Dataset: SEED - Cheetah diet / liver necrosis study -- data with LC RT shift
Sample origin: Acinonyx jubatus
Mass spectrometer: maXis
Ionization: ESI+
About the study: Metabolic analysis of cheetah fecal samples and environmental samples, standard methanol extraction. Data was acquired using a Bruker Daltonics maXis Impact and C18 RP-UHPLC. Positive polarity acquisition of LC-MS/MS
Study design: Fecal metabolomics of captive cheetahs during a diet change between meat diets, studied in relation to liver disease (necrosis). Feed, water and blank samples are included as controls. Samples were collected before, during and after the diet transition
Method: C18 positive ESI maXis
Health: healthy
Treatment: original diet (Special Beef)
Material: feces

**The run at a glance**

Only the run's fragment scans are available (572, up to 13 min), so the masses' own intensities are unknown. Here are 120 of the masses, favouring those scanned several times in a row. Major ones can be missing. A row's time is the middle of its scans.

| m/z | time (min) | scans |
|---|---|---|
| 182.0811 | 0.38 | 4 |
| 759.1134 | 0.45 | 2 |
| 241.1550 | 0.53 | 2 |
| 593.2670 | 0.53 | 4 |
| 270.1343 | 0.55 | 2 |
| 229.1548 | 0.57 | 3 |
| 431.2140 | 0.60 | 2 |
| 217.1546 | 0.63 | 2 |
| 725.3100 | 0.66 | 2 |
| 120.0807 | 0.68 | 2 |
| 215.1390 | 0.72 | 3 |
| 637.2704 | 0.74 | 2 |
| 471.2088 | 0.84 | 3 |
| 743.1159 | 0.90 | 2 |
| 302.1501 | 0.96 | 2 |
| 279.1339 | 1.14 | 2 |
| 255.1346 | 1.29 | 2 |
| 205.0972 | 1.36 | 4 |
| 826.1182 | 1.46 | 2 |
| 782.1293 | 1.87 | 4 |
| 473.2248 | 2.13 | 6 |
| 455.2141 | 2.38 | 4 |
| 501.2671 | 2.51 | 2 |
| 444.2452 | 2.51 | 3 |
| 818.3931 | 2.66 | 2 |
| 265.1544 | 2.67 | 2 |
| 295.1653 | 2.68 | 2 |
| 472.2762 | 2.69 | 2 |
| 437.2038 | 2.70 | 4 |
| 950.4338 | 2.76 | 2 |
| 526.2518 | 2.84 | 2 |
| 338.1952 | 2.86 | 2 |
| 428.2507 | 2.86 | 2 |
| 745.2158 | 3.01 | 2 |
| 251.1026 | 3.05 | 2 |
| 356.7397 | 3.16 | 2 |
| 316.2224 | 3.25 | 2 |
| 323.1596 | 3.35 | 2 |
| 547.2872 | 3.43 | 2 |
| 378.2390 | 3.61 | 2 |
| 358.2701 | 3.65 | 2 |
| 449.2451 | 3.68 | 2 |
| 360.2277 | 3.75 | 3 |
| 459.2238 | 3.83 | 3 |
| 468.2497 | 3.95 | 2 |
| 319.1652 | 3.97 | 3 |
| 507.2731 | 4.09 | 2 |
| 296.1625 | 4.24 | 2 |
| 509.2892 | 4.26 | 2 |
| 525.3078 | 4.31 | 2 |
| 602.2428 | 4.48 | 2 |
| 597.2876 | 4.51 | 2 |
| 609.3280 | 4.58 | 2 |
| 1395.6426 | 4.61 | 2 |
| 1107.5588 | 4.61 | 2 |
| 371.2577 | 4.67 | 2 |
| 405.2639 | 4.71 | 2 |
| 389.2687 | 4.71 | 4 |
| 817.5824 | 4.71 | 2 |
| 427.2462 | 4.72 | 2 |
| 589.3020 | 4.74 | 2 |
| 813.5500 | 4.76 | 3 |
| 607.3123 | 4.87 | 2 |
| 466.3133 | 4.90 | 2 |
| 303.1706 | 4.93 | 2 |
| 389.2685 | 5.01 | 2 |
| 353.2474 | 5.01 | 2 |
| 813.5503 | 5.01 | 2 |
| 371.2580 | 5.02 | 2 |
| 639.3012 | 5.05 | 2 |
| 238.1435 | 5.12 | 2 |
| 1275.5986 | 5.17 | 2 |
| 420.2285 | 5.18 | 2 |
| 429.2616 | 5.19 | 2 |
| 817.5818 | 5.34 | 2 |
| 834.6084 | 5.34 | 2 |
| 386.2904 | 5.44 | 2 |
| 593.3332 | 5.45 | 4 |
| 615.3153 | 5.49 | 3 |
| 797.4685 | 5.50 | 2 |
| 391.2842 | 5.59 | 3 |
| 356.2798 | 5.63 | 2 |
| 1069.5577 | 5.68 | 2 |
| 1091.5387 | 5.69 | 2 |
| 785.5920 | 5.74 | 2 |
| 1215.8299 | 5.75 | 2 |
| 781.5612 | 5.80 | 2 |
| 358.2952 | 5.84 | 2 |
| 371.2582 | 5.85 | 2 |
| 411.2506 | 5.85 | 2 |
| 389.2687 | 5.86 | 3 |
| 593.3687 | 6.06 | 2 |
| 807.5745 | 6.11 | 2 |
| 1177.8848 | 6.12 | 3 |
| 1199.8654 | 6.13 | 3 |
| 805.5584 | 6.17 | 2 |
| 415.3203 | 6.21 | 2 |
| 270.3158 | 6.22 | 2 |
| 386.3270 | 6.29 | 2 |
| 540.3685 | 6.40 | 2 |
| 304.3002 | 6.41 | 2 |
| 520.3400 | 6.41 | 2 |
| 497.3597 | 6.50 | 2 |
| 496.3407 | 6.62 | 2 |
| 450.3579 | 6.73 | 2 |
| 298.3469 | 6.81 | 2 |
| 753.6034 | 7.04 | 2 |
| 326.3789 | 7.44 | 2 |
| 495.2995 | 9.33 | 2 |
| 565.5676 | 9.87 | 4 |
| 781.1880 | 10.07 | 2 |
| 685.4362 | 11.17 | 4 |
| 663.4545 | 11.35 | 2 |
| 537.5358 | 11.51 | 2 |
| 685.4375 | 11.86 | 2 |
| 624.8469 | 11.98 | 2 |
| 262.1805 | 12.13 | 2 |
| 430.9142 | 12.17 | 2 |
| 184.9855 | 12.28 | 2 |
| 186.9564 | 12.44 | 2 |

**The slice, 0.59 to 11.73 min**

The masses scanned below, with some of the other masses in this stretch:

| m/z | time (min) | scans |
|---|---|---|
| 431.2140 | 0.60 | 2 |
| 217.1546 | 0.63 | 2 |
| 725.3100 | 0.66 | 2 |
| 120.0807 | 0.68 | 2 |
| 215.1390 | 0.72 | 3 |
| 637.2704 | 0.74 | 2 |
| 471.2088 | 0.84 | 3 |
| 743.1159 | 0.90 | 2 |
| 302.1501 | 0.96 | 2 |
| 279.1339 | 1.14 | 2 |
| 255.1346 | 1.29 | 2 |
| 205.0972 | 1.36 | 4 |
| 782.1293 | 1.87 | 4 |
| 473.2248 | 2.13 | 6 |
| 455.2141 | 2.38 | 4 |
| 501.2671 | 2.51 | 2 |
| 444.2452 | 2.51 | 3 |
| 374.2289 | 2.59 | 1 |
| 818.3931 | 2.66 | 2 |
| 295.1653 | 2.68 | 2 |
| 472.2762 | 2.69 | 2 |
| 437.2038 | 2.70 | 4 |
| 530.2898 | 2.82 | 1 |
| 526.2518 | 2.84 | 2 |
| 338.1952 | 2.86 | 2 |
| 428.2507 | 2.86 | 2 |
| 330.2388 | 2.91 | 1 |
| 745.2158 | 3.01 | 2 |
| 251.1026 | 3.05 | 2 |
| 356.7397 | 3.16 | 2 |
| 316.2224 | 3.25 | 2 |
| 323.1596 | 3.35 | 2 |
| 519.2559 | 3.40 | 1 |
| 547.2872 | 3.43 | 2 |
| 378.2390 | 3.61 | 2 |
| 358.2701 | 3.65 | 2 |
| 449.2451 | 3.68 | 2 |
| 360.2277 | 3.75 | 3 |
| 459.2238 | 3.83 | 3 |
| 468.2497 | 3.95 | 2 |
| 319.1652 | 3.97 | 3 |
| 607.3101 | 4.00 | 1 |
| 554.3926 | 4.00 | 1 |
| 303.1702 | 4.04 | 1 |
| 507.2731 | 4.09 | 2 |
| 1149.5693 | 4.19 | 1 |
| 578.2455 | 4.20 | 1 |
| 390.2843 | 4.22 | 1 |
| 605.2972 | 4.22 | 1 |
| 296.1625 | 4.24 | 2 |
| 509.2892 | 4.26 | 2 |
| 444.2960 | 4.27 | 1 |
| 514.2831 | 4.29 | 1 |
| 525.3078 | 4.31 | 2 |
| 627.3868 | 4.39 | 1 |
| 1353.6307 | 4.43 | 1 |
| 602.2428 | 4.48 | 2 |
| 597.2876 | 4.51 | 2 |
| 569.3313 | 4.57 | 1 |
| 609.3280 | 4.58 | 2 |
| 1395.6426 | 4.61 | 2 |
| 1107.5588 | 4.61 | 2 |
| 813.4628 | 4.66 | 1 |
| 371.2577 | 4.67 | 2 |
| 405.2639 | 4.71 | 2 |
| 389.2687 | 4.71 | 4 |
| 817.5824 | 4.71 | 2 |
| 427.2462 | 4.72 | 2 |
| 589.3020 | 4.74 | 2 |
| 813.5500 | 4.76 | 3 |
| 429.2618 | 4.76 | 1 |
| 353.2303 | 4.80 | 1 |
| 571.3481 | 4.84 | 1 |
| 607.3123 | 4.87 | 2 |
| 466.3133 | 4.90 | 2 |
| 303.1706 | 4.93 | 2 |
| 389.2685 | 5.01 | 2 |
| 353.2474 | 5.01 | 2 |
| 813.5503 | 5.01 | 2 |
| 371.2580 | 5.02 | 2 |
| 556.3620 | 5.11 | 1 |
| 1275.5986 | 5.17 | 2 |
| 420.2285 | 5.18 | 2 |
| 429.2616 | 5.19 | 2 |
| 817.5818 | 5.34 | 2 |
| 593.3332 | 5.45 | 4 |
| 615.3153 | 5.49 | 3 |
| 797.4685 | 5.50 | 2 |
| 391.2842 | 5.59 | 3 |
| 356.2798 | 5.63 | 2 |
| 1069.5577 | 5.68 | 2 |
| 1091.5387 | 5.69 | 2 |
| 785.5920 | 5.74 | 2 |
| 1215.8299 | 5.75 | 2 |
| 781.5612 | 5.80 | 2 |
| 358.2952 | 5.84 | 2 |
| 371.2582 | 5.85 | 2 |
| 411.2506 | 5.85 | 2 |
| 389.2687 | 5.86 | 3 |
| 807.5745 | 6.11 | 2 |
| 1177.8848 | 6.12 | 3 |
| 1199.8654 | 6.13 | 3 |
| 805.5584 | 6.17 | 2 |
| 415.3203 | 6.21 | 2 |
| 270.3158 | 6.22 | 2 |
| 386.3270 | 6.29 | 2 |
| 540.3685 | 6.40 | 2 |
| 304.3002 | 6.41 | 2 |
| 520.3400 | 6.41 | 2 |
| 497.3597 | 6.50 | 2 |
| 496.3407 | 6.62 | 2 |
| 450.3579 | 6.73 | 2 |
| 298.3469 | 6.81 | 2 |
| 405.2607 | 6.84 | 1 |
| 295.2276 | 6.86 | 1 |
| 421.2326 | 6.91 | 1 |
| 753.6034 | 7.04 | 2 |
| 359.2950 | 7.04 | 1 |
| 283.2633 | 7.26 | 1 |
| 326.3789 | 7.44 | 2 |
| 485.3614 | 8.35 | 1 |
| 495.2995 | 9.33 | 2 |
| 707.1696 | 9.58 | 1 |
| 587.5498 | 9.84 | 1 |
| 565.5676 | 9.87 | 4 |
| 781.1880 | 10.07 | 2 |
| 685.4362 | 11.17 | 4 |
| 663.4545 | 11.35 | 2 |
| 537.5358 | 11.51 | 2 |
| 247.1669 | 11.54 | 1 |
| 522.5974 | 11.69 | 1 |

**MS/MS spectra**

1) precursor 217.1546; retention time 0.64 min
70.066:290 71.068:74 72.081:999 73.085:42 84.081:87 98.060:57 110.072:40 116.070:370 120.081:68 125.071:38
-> Ion C10H21N2O3+, likely [M+H]+ of C10H20N2O3; structure open. Estimated probability 0.96. Likely class: Carboxylic acids and derivatives.
Assigned peaks:
  70.066 C4H8N+
  72.081 C4H10N+
  84.081 C5H10N+
  98.060 C5H8NO+
  116.070 C5H10NO2+
  120.081 C8H10N+
Candidates for C10H20N2O3 [M+H]+, with the chance of each:
  Valylvaline, CC(C)C(N)C(=O)NC(C(=O)O)C(C)C, p=0.16
  none of these, p=0.84

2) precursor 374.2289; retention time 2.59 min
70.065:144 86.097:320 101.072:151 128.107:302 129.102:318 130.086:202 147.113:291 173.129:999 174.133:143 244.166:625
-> Ion C17H32N3O6+, likely [M+H]+ of C17H31N3O6; structure open. This scan alone may not settle the call. Estimated probability 0.84.
Assigned peaks:
  70.065 C4H8N+
  86.097 C5H12N+
  101.072 C4H9N2O+
  128.107 C7H14NO+
  129.102 C6H13N2O+
  130.086 C6H12NO2+
  147.113 C6H15N2O2+
  173.129 C8H17N2O2+
  244.166 C11H22N3O3+
Candidates for C17H31N3O6 [M+H]+, with the chance of each:
  Ile-Ile-Glu, CCC(C)C(N)C(=O)NC(C(=O)NC(CCC(=O)O)C(=O)O)C(C)CC, p=0.13
  Leu-Leu-Glu, CC(C)CC(N)C(=O)NC(CC(C)C)C(=O)NC(CCC(=O)O)C(=O)O, p=0.08
  Ile-Leu-Glu, CCC(C)C(N)C(=O)NC(CC(C)C)C(=O)NC(CCC(=O)O)C(=O)O, p=0.05
  Leu-Ile-Glu, CCC(C)C(NC(=O)C(N)CC(C)C)C(=O)NC(CCC(=O)O)C(=O)O, p=0.04
  none of these, p=0.70

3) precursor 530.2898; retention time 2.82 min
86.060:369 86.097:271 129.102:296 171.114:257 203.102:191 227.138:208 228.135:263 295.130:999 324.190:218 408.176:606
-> Small ions: 129.102 C6H13N2O+, 86.097 C5H12N+, 86.060 C4H8NO+. Formula: undetermined. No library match.

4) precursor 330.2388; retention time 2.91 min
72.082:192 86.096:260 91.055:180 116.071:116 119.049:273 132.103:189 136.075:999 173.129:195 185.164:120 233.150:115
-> Ion C16H32N3O4+, likely [M+H]+ of C16H31N3O4; structure open. This scan alone may not settle the call. Estimated probability 0.91.
Assigned peaks:
  72.082 C4H10N+
  86.096 C5H12N+
  91.055 C7H7+
  116.071 C5H10NO2+
  119.049 C8H7O+
  136.075 C8H10NO+
  185.164 C10H21N2O+
  233.150 C10H21N2O4+
Candidates for C16H31N3O4 [M+H]+, with the chance of each:
  Leu-Val-Val, CC(C)CC(N)C(=O)NC(C(=O)NC(C(=O)O)C(C)C)C(C)C, p=0.10
  Ile-Val-Val, CCC(C)C(N)C(=O)NC(C(=O)NC(C(=O)O)C(C)C)C(C)C, p=0.05
  Val-Ile-Val, CCC(C)C(NC(=O)C(N)C(C)C)C(=O)NC(C(=O)O)C(C)C, p=0.04
  Val-Leu-Val, CC(C)CC(NC(=O)C(N)C(C)C)C(=O)NC(C(=O)O)C(C)C, p=0.03
  none of these, p=0.78

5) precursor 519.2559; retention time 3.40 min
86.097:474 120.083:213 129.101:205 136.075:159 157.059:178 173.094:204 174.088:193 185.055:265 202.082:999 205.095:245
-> Best ion formula, uncertain: C24H35N6O7+. Estimated probability 0.54.
Assigned peaks:
  86.097 C5H12N+
  136.075 C8H10NO+
  173.094 C10H11N3+•
  185.055 C7H9N2O4+
  202.082 C7H12N3O4+

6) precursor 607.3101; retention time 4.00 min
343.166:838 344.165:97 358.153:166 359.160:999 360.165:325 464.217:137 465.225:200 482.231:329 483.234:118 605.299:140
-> Ion C33H43N4O7+, likely [M+H]+ of C33H42N4O7; structure open. Estimated probability 0.85. Likely class: Tetrapyrroles and derivatives.
Assigned peaks:
  343.166 C19H23N2O4+
  344.165 C23H22NO2+
  358.153 C19H22N2O5+•
  359.160 C19H23N2O5+
  464.217 C26H30N3O5+
  465.225 C26H31N3O5+•
  482.231 C31H32NO4+

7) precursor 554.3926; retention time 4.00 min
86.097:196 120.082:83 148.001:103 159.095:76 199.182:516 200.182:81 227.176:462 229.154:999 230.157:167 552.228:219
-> Best ion formula, uncertain: C28H52N5O6+. This scan alone may not settle the call. Estimated probability 0.69.
Assigned peaks:
  86.097 C5H12N+
  227.176 C12H23N2O2+
  229.154 C11H21N2O3+

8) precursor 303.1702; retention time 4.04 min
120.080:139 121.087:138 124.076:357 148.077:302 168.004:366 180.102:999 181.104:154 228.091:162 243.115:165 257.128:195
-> Ion C17H23N2O3+, likely [M+H]+ of C17H22N2O3; structure open. Estimated probability 0.90.
Assigned peaks:
  120.080 C8H10N+
  124.076 C7H10NO+
  148.077 C9H10NO+
  180.102 C10H14NO2+
  257.128 C15H17N2O2+
Candidates for C17H22N2O3 [M+H]+, with the chance of each:
  trichostatin A, CC(C=CC(=O)NO)=CC(C)C(=O)c1ccc(N(C)C)cc1, p=0.11
  none of these, p=0.89

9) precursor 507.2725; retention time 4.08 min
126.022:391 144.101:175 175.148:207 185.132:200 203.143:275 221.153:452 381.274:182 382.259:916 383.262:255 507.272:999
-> Best ion formula, uncertain: C23H43N2O8S+. Estimated probability 0.51.
Assigned peaks:
  126.022 C2H8NO3S+
  144.101 C7H14NO2+
  175.148 C13H19+
  185.132 C14H17+
  203.143 C14H19O+
  221.153 C14H21O2+
  381.274 C21H37N2O4+
  382.259 C21H36NO5+
  507.272 precursor

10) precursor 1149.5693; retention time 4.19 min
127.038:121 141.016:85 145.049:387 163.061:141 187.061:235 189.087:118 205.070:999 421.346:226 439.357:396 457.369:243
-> [M+H]+ of C55H88O25; a weak lead is CC(=O)OC1C(OC2OC(C)C(O)C(O)C2O)C(C)(C)CC2C3=CCC4C5(C)CCC(OC6OC(C(=O)O)C(O)C(OC7OC(CO)C(O)C7O)C6OC6OC(CO)C(O)C(O)C6O)C(C)(C)C5CCC4(C)C3(C)CC(O)C21CO or something close to it. Estimated probability 0.51.
Assigned peaks:
  127.038 C6H7O3+
  145.049 C6H9O4+
  187.061 C8H11O5+
  205.070 C8H13O6+
  421.346 C30H45O+
  439.357 C30H47O2+

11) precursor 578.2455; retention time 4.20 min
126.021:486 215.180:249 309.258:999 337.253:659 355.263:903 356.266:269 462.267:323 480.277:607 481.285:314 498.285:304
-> Ion C26H44NO9S2+, likely [M+H]+ of C26H43NO9S2; structure open. Estimated probability 0.89. Likely class: Steroids and steroid derivatives.
Assigned peaks:
  126.021 C2H8NO3S+
  215.180 C16H23+
  309.258 C23H33+
  337.253 C24H33O+
  355.263 C24H35O2+
  480.277 C26H42NO5S+
  481.285 C26H43NO5S+•
Candidates for C26H43NO9S2 [M+H]+, with the chance of each:
  CC(CCC(=O)NCCS(=O)(=O)O)C1CCC2C3CCC4CC(OS(=O)(=O)O)CCC4(C)C3CC(=O)C12C (in silico), p=0.15
  none of these, p=0.85

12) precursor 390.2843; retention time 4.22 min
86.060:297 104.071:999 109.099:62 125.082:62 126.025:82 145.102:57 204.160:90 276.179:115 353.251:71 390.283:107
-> Small ions: 125.082 C5H9N4+, 104.071 C4H10NO2+, 86.060 C4H8NO+. Formula candidates: C20H40NO6+, score 0.31. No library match.

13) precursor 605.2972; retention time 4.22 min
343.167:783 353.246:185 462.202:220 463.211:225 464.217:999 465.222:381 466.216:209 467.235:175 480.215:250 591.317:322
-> Ion C33H41N4O7+, likely [M+H]+ of C33H40N4O7; structure open. Estimated probability 0.82. Likely class: Tetrapyrroles and derivatives.
Assigned peaks:
  343.167 C22H21N3O+•
  462.202 C26H28N3O5+
  463.211 C28H31O6+
  464.217 C26H30N3O5+
  480.215 C28H32O7+•

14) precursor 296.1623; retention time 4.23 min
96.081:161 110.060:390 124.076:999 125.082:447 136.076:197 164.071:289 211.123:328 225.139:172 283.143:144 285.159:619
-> Small ions: 125.082 C5H9N4+, 124.076 C7H10NO+, 110.060 C6H8NO+, 96.081 C6H10N+. Formula: undetermined. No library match.

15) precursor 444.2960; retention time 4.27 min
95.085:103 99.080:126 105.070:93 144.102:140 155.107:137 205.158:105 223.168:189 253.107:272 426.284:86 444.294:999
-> Best ion formula, uncertain: C23H42NO7+. This scan alone may not settle the call.

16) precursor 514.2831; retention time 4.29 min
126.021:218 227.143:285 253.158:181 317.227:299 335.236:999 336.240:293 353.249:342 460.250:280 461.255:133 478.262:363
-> [M+H]+ of C26H43NO7S; best candidate, uncertain: 7-oxo-taurodeoxycholate, CC(CCC(=O)NCCS(=O)(=O)O)C1CCC2C3C(=O)CC4CC(O)CCC4(C)C3CC(O)C12C. Estimated probability 0.70. Likely class: Steroids and steroid derivatives.
Assigned peaks:
  126.021 C2H8NO3S+
  227.143 C16H19O+
  253.158 C18H21O+
  317.227 C24H29+
  335.236 C24H31O+
  460.250 C23H40O7S+•
  478.262 C26H40NO5S+
Candidates for C26H43NO7S [M+H]+, with the chance of each:
  7-oxo-taurodeoxycholate, CC(CCC(=O)NCCS(=O)(=O)O)C1CCC2C3C(=O)CC4CC(O)CCC4(C)C3CC(O)C12C, p=0.70
  none of these, p=0.30

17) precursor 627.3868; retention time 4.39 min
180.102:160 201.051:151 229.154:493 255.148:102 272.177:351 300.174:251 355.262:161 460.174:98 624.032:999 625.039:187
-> Best ion formula, uncertain: C33H51N6O6+. This scan alone may not settle the call. Estimated probability 0.72.
Assigned peaks:
  180.102 C10H14NO2+
  229.154 C11H21N2O3+
  255.148 C14H17N5+•
  272.177 C18H24O2+•
  300.174 C22H22N+
  355.262 C24H35O2+

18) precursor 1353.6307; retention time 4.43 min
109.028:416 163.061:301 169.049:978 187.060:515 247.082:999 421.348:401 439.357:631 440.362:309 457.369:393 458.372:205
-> Best ion formula, uncertain: C63H101O31+. Estimated probability 0.89. Likely class: Organooxygen compounds.
Assigned peaks:
  109.028 C6H5O2+
  163.061 C6H11O5+
  169.049 C8H9O4+
  187.060 C8H11O5+
  247.082 C10H15O7+
  421.348 C30H45O+
  439.357 C30H47O2+
  457.369 C30H49O3+

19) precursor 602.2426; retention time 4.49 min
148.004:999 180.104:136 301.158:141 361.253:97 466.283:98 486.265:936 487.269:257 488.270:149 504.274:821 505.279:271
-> C26H45NO9S2, [M+Na]+, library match (level 2). SMILES CC(CCC(=O)NCCS(=O)(=O)O)C1CCC2C3CCC4CC(OS(=O)(=O)O)CCC4(C)C3CC(O)C12C The isomer CC(CCC(=O)NCCS(=O)(=O)O)C1CCC2C3C(O)CC4CC(OS(=O)(=O)O)CCC4(C)C3CCC12C fits about as well.
Assigned peaks:
  361.253 C21H38NaOS+
  466.283 C22H44NO7S+
  486.265 C25H42O7S+•
  504.274 C26H43NNaO5S+

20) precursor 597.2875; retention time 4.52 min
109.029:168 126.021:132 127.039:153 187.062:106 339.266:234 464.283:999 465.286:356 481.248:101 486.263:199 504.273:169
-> Elutes with scan 19, and the two masses fit one molecule, C26H45NO9S2, as [M+Na]+ there and [M+NH4]+ here. So this ion is probably C26H49N2O9S2+.

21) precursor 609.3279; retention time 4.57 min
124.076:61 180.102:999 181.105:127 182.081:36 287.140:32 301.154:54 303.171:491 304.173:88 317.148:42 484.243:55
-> Ion C33H45N4O7+, likely [M+H]+ of C33H44N4O7; structure open. Estimated probability 0.87. Likely class: Tetrapyrroles and derivatives.
Assigned peaks:
  124.076 C7H10NO+
  180.102 C10H14NO2+
  301.154 C17H21N2O3+
  303.171 C17H23N2O3+
  484.243 C26H34N3O6+

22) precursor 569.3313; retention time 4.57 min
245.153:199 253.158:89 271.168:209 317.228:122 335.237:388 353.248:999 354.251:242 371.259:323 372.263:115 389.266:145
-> Ion C30H49O10+, likely [M+H]+ of C30H48O10; structure open. Much of the strong signal is not assigned to this ion.

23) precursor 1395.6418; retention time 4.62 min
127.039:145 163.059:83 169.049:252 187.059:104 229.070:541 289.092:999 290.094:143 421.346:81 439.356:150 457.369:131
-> Best ion formula, uncertain: C70H95N10O16S2+. This ion alone may not settle the call. Estimated probability 0.60.
Assigned peaks:
  127.039 C6H7O3+
  163.059 C6H11O5+
  187.059 C6H9N3O4+•

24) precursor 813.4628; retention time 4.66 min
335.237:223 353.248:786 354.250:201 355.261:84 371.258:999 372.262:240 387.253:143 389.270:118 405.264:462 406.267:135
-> [M+H]+ of C42H68O15; a weak lead is Kudzusaponin SA1, CC1(C)CC2C3=CCC4C5(C)CCC(OC6OC(C(=O)O)C(O)C(O)C6OC6OC(CO)C(O)C(O)C6O)C(C)(CO)C5CCC4(C)C3(C)CCC2(C)C(O)C1O or something close to it. This scan alone may not settle the call. Estimated probability 0.52.
Assigned peaks:
  335.237 C24H31O+
  353.248 C24H33O2+
  371.258 C24H35O3+
  387.253 C24H35O4+
  405.264 C24H37O5+
Candidates for C42H68O15 [M+H]+, with the chance of each:
  Kudzusaponin SA1, CC1(C)CC2C3=CCC4C5(C)CCC(OC6OC(C(=O)O)C(O)C(O)C6OC6OC(CO)C(O)C(O)C6O)C(C)(CO)C5CCC4(C)C3(C)CCC2(C)C(O)C1O, p=0.29
  CC1(CO)CCC2(CO)C(O)CC3(C)C(=CCC4C5(C)CCC(OC6OC(C(=O)O)C(O)C(OC7OC(CO)C(O)C(O)C7O)C6O)C(C)(C)C5CCC43C)C2C1, p=0.03
  CC1(CO)CC(O)C2(C)CCC3(C)C(=CCC4C5(C)CCC(OC6OC(C(=O)O)C(O)C(O)C6OC6OC(CO)C(O)C(O)C6O)C(C)(CO)C5CCC43C)C2C1, p=0.03
  none of these, p=0.65

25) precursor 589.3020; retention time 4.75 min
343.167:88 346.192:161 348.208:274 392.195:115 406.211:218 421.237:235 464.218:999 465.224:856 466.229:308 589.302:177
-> Ion C33H41N4O6+, likely [M+H]+ of C33H40N4O6; structure open. Estimated probability 0.87. Likely class: Tetrapyrroles and derivatives.
Assigned peaks:
  346.192 C22H24N3O+
  348.208 C22H26N3O+
  392.195 C23H26N3O3+
  406.211 C24H28N3O3+
  421.237 C27H33O4+
  464.218 C26H30N3O5+
  465.224 C26H31N3O5+•
  589.302 precursor
Candidates for C33H40N4O6 [M+H]+, with the chance of each:
  CC=C1C(=CC2=NC(=Cc3[nH]c(CC4NC(=O)C(CC)=C4C)c(C)c3CCC(=O)O)C(CCC(=O)O)=C2C)NC(=O)C1C (in silico), p=0.13
  none of these, p=0.87

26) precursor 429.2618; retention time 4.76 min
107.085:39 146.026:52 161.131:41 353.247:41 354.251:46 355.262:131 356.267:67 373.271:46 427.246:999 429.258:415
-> Best ion formula, uncertain: C26H37O5+. Possibly formed in the source.

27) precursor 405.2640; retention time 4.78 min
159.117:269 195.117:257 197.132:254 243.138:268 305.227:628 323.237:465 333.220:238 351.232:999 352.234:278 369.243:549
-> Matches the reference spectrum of 3a-7,12-diketo-cholanic-acid. Formula C24H36O5, ion [M+H]+, structure CC(CCC(=O)O)C1CCC2C3C(=O)CC4CC(O)CCC4(C)C3CC(=O)C12C. (Steroids and steroid derivatives).
Assigned peaks:
  159.117 C12H15+
  195.117 C15H15+
  197.132 C15H17+
  243.138 C16H19O2+
  305.227 C23H29+
  323.237 C23H31O+
  333.220 C24H29O+
  351.232 C24H31O2+
  369.243 C24H33O3+

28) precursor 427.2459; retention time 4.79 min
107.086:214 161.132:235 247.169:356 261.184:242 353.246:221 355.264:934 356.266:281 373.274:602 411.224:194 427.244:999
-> Comes out with scan 27, and the two masses fit one molecule, C24H36O5, as [M+H]+ there and [M+Na]+ here. That would make the ion C24H36NaO5+.
Assigned peaks:
  107.086 C8H11+
  161.132 C12H17+
  247.169 C16H23O2+
  353.246 C22H34NaO2+
  427.244 precursor

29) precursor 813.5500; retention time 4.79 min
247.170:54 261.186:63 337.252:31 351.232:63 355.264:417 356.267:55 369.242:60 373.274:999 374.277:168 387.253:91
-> Best ion formula, uncertain: C48H77O10+. Estimated probability 0.71.
Assigned peaks:
  247.170 C16H23O2+
  261.186 C17H25O2+
  351.232 C24H31O2+
  355.264 C24H35O2+
  369.242 C24H33O3+
  373.274 C24H37O3+
  387.253 C24H35O4+

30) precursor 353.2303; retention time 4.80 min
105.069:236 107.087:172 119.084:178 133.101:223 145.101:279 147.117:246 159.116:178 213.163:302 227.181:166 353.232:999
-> Best ion formula, uncertain: C18H34NaO5+. This scan alone may not settle the call. Estimated probability 0.74.
Assigned peaks:
  105.069 C8H9+
  133.101 C10H13+
  145.101 C11H13+
  147.117 C11H15+
  159.116 C12H15+
  353.232 precursor

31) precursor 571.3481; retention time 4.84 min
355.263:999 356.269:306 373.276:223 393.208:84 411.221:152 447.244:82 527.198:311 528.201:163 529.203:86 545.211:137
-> The ion is C30H51O10+. This scan alone may not settle the call. Much of the strong signal is not assigned to this ion.

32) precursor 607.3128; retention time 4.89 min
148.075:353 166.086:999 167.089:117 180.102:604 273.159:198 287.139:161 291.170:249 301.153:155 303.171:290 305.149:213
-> Best ion formula, uncertain: C33H43N4O7+. Estimated probability 0.88. Likely class: Tetrapyrroles and derivatives.
Assigned peaks:
  148.075 C9H10NO+
  166.086 C9H12NO2+
  180.102 C10H14NO2+
  273.159 C16H21N2O2+
  287.139 C16H19N2O3+
  291.170 C16H23N2O3+
  301.153 C14H23NO6+•
  305.149 C16H21N2O4+

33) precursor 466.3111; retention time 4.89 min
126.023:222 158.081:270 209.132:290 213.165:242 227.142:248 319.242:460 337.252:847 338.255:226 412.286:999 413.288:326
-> Small ions: 158.081 C7H12NO3+. Formula: undetermined. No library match.

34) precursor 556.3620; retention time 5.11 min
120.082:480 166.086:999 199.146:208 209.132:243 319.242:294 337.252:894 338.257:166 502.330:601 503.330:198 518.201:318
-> [M+H]+ of C33H49NO6, probably Phe-CA, CC(CCC(=O)NC(Cc1ccccc1)C(=O)O)C1CCC2C3C(O)CC4CC(O)CCC4(C)C3CC(O)C12C. Estimated probability 0.77. Likely class: Steroids and steroid derivatives.
Assigned peaks:
  166.086 C9H12NO2+
  209.132 C16H17+
  319.242 C24H31+
  337.252 C24H33O+
  502.330 C30H46O6+•
Candidates for C33H49NO6 [M+H]+, with the chance of each:
  Phe-CA, CC(CCC(=O)NC(Cc1ccccc1)C(=O)O)C1CCC2C3C(O)CC4CC(O)CCC4(C)C3CC(O)C12C, p=0.77
  none of these, p=0.23

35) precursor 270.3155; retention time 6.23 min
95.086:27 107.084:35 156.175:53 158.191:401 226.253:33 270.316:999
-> [M]+ of C18H40N; best candidate, uncertain: Dimethyldioctylammonium, CCCCCCCC[N+](C)(C)CCCCCCCC. Estimated probability 0.60. Likely class: Organonitrogen compounds.
Assigned peaks:
  156.175 C10H22N+
  158.191 C10H24N+
  226.253 C15H32N+
  270.316 precursor
Candidates for C18H40N [M]+, with the chance of each:
  Dimethyldioctylammonium, CCCCCCCC[N+](C)(C)CCCCCCCC, p=0.60
  none of these, p=0.40

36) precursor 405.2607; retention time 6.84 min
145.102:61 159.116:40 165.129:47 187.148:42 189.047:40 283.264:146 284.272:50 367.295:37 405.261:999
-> The ion is C22H38NaO5+. This scan alone may not settle the call.

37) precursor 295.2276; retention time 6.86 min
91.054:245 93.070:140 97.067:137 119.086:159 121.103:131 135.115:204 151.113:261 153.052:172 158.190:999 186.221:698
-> Best ion formula, uncertain: C18H31O3+. This scan alone may not settle the call. Much of the strong signal is not assigned to this ion.

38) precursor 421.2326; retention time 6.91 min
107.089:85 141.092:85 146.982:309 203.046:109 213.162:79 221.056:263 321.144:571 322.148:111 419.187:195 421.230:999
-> [M+Na]+ of C18H39O7P; best candidate, uncertain: Tri(butoxyethyl)phosphate, CCCCOCCOP(=O)(OCCOCCCC)OCCOCCCC. Estimated probability 0.54. Likely class: Organic phosphoric acids and derivatives. This scan alone may not settle the call.
Assigned peaks:
  141.092 C8H13O2+
  146.982 C2H5NaO4P+
  321.144 C12H27NaO6P+
  421.230 precursor
Candidates for C18H39O7P [M+Na]+, with the chance of each:
  Tri(butoxyethyl)phosphate, CCCCOCCOP(=O)(OCCOCCCC)OCCOCCCC, p=0.60
  none of these, p=0.40

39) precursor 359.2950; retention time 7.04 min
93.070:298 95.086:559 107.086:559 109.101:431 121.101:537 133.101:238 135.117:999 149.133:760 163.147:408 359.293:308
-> [M+H-H2O]+ of C24H40O3; best candidate, uncertain: Lithocholic acid, CC(CCC(=O)O)C1CCC2C3CCC4CC(O)CCC4(C)C3CCC12C. Estimated probability 0.60. Likely class: Steroids and steroid derivatives.
Assigned peaks:
  93.070 C7H9+
  95.086 C7H11+
  107.086 C8H11+
  109.101 C8H13+
  121.101 C9H13+
  133.101 C10H13+
  135.117 C10H15+
  149.133 C11H17+
  359.293 precursor
Candidates for C24H40O3 [M+H-H2O]+, with the chance of each:
  Lithocholic acid, CC(CCC(=O)O)C1CCC2C3CCC4CC(O)CCC4(C)C3CCC12C, p=0.60
  CC(CCC(=O)O)C1CCC2C3CCC4CCCC(O)C4(C)C3CCC12C, p=0.04
  7alpha-Hydroxy-5beta-cholan-24-oic Acid, CC(CCC(=O)O)C1CCC2C3C(O)CC4CCCCC4(C)C3CCC12C, p=0.03
  none of these, p=0.33

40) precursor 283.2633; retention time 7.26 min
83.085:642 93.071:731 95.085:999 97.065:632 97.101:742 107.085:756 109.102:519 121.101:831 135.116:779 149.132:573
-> Ion C18H35O2+, likely [M+H]+ of C18H34O2; structure open. Estimated probability 0.85. Likely class: Fatty Acyls.
Assigned peaks:
  83.085 C6H11+
  93.071 C7H9+
  95.085 C7H11+
  97.065 C6H9O+
  97.101 C7H13+
  107.085 C8H11+
  109.102 C8H13+
  121.101 C9H13+
  135.116 C10H15+
  149.132 C11H17+

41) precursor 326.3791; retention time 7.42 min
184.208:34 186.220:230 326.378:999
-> The ion is C22H48N+. This scan alone may not settle the call.

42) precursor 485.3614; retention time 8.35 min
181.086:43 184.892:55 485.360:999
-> Best ion formula, uncertain: C29H50NaO4+. This ion alone may not settle the call.

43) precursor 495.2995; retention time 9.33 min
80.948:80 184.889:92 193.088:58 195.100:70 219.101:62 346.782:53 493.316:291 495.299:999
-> Best ion formula, uncertain: C33H39N2O2+. This scan alone may not settle the call.

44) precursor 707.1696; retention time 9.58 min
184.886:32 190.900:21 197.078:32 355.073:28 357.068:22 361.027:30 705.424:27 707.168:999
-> Reads as siloxane background ion. This scan alone may not settle the call. Estimated probability 0.93.

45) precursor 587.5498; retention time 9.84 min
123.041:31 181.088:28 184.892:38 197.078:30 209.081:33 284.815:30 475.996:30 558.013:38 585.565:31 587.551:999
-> The ion is C36H72N2NaO2+. This ion alone may not settle the call.

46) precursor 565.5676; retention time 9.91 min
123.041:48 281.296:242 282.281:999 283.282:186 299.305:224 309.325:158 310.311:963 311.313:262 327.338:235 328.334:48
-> The ion is C36H73N2O2+.

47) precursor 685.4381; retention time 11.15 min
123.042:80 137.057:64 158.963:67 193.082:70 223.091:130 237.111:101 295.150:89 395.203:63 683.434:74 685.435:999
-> Best ion formula, uncertain: C42H63NaO4P+. This ion alone may not settle the call.

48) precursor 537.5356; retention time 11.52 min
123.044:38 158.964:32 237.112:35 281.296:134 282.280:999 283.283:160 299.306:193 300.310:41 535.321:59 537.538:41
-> Ion C34H69N2O2+, likely [M+H]+ of C34H68N2O2; structure open. This scan alone may not settle the call. Estimated probability 0.73.
Assigned peaks:
  282.280 C18H36NO+
  299.306 C18H39N2O+
  537.538 precursor
Candidates for C34H68N2O2 [M+H]+, with the chance of each:
  N-[2-(hexadecanoylamino)ethyl]hexadecanamide, CCCCCCCCCCCCCCCC(=O)NCCNC(=O)CCCCCCCCCCCCCCC, p=0.32
  2-hexyl-N-[2-(2-hexyldecanoylamino)ethyl]decanamide, CCCCCCCCC(CCCCCC)C(=O)NCCNC(=O)C(CCCCCC)CCCCCCCC, p=0.05
  none of these, p=0.63

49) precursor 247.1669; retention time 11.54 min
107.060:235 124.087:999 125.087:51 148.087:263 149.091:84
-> Best ion formula, uncertain: C12H19N6+. Estimated probability 0.74.
Assigned peaks:
  107.060 C6H7N2+
  124.087 C6H10N3+
  148.087 C8H10N3+

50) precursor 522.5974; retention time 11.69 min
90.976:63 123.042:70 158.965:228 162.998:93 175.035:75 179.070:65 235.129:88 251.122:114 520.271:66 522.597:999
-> Best ion formula, uncertain: C36H76N+. This scan alone may not settle the call.

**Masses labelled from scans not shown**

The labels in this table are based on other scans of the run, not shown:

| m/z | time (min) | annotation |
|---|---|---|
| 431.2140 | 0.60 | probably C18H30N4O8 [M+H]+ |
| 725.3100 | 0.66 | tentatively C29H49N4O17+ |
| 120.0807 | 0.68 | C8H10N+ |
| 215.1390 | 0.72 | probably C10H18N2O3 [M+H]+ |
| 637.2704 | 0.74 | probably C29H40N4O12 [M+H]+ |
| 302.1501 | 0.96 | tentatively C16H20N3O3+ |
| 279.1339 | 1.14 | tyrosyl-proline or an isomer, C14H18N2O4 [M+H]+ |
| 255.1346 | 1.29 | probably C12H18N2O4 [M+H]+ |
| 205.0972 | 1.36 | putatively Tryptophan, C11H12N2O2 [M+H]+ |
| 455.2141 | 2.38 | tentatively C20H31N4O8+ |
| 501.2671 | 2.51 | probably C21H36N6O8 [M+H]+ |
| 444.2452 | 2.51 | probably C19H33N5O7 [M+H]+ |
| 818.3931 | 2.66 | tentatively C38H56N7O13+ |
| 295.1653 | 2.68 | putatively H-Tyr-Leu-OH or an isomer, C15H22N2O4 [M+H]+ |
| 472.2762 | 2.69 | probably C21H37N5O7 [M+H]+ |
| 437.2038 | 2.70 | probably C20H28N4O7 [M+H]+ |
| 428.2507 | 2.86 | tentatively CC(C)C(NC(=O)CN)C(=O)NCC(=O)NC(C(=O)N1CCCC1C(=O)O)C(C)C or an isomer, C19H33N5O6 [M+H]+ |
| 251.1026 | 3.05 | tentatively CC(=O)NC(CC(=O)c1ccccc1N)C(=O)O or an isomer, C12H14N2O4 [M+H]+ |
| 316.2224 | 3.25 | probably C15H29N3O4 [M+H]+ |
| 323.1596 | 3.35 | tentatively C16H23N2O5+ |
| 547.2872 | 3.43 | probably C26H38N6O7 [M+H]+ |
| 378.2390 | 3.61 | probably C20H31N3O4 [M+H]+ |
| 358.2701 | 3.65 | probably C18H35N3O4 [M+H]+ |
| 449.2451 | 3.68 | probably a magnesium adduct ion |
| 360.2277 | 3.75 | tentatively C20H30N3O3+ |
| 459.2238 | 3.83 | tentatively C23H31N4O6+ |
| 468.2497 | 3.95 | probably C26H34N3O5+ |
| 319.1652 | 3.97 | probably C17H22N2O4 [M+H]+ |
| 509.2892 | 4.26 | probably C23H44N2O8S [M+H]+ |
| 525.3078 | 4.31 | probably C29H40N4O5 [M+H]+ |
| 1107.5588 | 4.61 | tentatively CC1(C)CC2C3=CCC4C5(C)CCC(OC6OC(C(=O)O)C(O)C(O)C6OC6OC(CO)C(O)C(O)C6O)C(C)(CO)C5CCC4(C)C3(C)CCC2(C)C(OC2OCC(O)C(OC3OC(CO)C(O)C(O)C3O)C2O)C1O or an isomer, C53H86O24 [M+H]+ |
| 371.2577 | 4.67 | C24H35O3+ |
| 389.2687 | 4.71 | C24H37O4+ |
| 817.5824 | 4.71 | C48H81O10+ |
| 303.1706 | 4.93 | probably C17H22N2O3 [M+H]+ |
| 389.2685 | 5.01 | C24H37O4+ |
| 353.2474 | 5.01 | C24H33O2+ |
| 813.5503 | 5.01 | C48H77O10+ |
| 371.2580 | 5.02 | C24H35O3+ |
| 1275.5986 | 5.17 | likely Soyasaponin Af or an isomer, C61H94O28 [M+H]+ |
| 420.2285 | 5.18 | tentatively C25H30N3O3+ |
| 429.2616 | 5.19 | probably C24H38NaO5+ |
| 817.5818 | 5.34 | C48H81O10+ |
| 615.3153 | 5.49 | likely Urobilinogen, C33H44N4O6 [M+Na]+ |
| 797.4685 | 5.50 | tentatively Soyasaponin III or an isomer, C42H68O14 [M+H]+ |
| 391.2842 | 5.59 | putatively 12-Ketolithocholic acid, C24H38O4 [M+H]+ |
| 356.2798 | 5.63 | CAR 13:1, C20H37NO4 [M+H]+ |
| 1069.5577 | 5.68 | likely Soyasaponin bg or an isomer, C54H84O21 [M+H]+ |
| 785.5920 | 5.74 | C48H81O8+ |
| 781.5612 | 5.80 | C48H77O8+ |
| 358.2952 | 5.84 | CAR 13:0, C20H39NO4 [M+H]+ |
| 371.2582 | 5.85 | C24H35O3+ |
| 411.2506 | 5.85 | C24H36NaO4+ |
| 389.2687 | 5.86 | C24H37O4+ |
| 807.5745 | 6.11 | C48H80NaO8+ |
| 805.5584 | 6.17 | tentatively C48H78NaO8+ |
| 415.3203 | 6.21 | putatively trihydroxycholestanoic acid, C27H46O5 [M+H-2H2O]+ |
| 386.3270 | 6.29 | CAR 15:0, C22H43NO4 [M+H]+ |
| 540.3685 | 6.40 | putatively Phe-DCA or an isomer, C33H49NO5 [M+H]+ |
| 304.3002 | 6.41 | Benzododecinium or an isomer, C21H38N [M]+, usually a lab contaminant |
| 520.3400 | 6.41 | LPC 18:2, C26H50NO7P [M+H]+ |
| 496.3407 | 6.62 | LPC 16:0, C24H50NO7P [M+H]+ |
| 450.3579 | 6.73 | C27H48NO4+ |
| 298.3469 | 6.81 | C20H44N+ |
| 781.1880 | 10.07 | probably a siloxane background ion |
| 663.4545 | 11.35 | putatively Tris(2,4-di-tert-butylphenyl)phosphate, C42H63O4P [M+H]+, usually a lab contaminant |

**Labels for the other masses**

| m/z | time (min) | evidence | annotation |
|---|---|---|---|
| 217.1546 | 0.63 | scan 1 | probably C10H20N2O3 [M+H]+ |
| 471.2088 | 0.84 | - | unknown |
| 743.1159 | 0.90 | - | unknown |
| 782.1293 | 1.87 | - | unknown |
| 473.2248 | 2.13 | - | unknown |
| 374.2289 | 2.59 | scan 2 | probably C17H31N3O6 [M+H]+ |
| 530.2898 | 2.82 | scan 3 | unknown |
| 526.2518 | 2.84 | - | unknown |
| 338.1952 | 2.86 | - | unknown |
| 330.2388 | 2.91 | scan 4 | probably C16H31N3O4 [M+H]+ |
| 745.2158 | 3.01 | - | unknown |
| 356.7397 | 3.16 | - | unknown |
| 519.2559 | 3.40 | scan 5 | tentatively C24H35N6O7+ |
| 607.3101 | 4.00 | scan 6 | probably C33H42N4O7 [M+H]+ |
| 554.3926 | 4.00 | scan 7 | tentatively C28H52N5O6+ |
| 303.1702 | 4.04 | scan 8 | probably C17H22N2O3 [M+H]+ |
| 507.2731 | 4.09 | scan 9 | tentatively C23H43N2O8S+ |
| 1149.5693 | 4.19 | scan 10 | tentatively CC(=O)OC1C(OC2OC(C)C(O)C(O)C2O)C(C)(C)CC2C3=CCC4C5(C)CCC(OC6OC(C(=O)O)C(O)C(OC7OC(CO)C(O)C7O)C6OC6OC(CO)C(O)C(O)C6O)C(C)(C)C5CCC4(C)C3(C)CC(O)C21CO or an isomer, C55H88O25 [M+H]+ |
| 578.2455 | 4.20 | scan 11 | probably C26H43NO9S2 [M+H]+ |
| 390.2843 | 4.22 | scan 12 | unknown |
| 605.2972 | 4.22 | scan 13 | probably C33H40N4O7 [M+H]+ |
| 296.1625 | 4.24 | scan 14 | unknown |
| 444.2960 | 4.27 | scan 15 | tentatively C23H42NO7+ |
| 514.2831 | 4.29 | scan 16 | tentatively 7-oxo-taurodeoxycholate, C26H43NO7S [M+H]+ |
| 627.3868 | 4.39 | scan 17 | tentatively C33H51N6O6+ |
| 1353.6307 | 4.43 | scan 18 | tentatively C63H101O31+ |
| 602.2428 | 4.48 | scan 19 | putatively CC(CCC(=O)NCCS(=O)(=O)O)C1CCC2C3CCC4CC(OS(=O)(=O)O)CCC4(C)C3CC(O)C12C or an isomer, C26H45NO9S2 [M+Na]+ |
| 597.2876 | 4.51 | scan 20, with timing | probably [M+NH4]+ of the molecule that gives 602.2428 (C26H45NO9S2) |
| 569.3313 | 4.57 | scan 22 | probably C30H48O10 [M+H]+ (the spectrum may be mixed) |
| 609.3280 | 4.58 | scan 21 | probably C33H44N4O7 [M+H]+ |
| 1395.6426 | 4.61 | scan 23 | tentatively C70H95N10O16S2+ |
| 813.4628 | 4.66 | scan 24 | tentatively Kudzusaponin SA1 or an isomer, C42H68O15 [M+H]+ |
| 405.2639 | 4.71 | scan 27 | putatively 3a-7,12-diketo-cholanic-acid, C24H36O5 [M+H]+ |
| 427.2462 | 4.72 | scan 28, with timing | probably [M+Na]+ of the molecule that gives 405.2639 (putatively 3a-7,12-diketo-cholanic-acid) |
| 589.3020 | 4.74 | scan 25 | probably C33H40N4O6 [M+H]+ |
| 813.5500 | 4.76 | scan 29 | tentatively C48H77O10+ |
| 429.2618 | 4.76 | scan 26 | tentatively C26H37O5+ |
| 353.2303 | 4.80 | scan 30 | tentatively C18H34NaO5+ |
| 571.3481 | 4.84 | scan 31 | probably C30H51O10+ (the spectrum may be mixed) |
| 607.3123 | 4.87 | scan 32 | tentatively C33H43N4O7+ |
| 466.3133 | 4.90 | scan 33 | unknown |
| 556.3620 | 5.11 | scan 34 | likely Phe-CA, C33H49NO6 [M+H]+ |
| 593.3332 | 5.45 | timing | probably [M+H]+ of the molecule that gives 615.3153 (likely Urobilinogen) |
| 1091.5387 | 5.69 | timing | probably [M+Na]+ of the molecule that gives 1069.5577 (likely Soyasaponin bg or an isomer) |
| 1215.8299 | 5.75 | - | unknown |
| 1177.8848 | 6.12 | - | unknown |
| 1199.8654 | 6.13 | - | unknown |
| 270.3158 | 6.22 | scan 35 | tentatively Dimethyldioctylammonium, C18H40N [M]+, usually a lab contaminant |
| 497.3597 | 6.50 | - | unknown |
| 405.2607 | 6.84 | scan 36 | probably C22H38NaO5+ |
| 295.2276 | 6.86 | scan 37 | tentatively C18H31O3+ (the spectrum may be mixed) |
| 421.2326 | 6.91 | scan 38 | tentatively Tri(butoxyethyl)phosphate, C18H39O7P [M+Na]+, usually a lab contaminant |
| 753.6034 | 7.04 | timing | probably [2M+H]+ of the molecule that gives 359.2950 (tentatively Lithocholic acid) |
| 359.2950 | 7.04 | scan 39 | tentatively Lithocholic acid, C24H40O3 [M+H-H2O]+ |
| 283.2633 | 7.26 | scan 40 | probably C18H34O2 [M+H]+ |
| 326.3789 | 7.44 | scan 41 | probably C22H48N+ |
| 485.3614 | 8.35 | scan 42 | tentatively C29H50NaO4+ |
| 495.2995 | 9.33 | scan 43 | tentatively C33H39N2O2+ |
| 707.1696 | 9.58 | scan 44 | probably a siloxane background ion |
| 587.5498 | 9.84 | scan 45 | probably C36H72N2NaO2+ |
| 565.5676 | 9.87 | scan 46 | probably C36H73N2O2+ |
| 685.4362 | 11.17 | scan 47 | tentatively C42H63NaO4P+ |
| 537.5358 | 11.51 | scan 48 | probably C34H68N2O2 [M+H]+ |
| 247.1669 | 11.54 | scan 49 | tentatively C12H19N6+ |
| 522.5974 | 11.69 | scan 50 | tentatively C36H76N+ |

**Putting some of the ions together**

- At 4.48 min, 2 masses probably come from one molecule, putatively CC(CCC(=O)NCCS(=O)(=O)O)C1CCC2C3CCC4CC(OS(=O)(=O)O)CCC4(C)C3CC(O)C12C or an isomer (C26H45NO9S2): 602.2428 [M+Na]+ and 597.2876 [M+NH4]+.
- At 4.71 min, 2 masses probably come from one molecule, putatively 3a-7,12-diketo-cholanic-acid (C24H36O5): 405.2639 [M+H]+ and 427.2462 [M+Na]+.
- At 5.49 min, 2 masses probably come from one molecule, likely Urobilinogen (C33H44N4O6): 615.3153 [M+Na]+ and 593.3332 [M+H]+.
- At 5.68 min, 2 masses probably come from one molecule, likely Soyasaponin bg or an isomer (C54H84O21): 1069.5577 [M+H]+ and 1091.5387 [M+Na]+.
- At 7.04 min, 2 masses probably come from one molecule, tentatively Lithocholic acid (C24H40O3): 359.2950 [M+H-H2O]+ and 753.6034 [2M+H]+.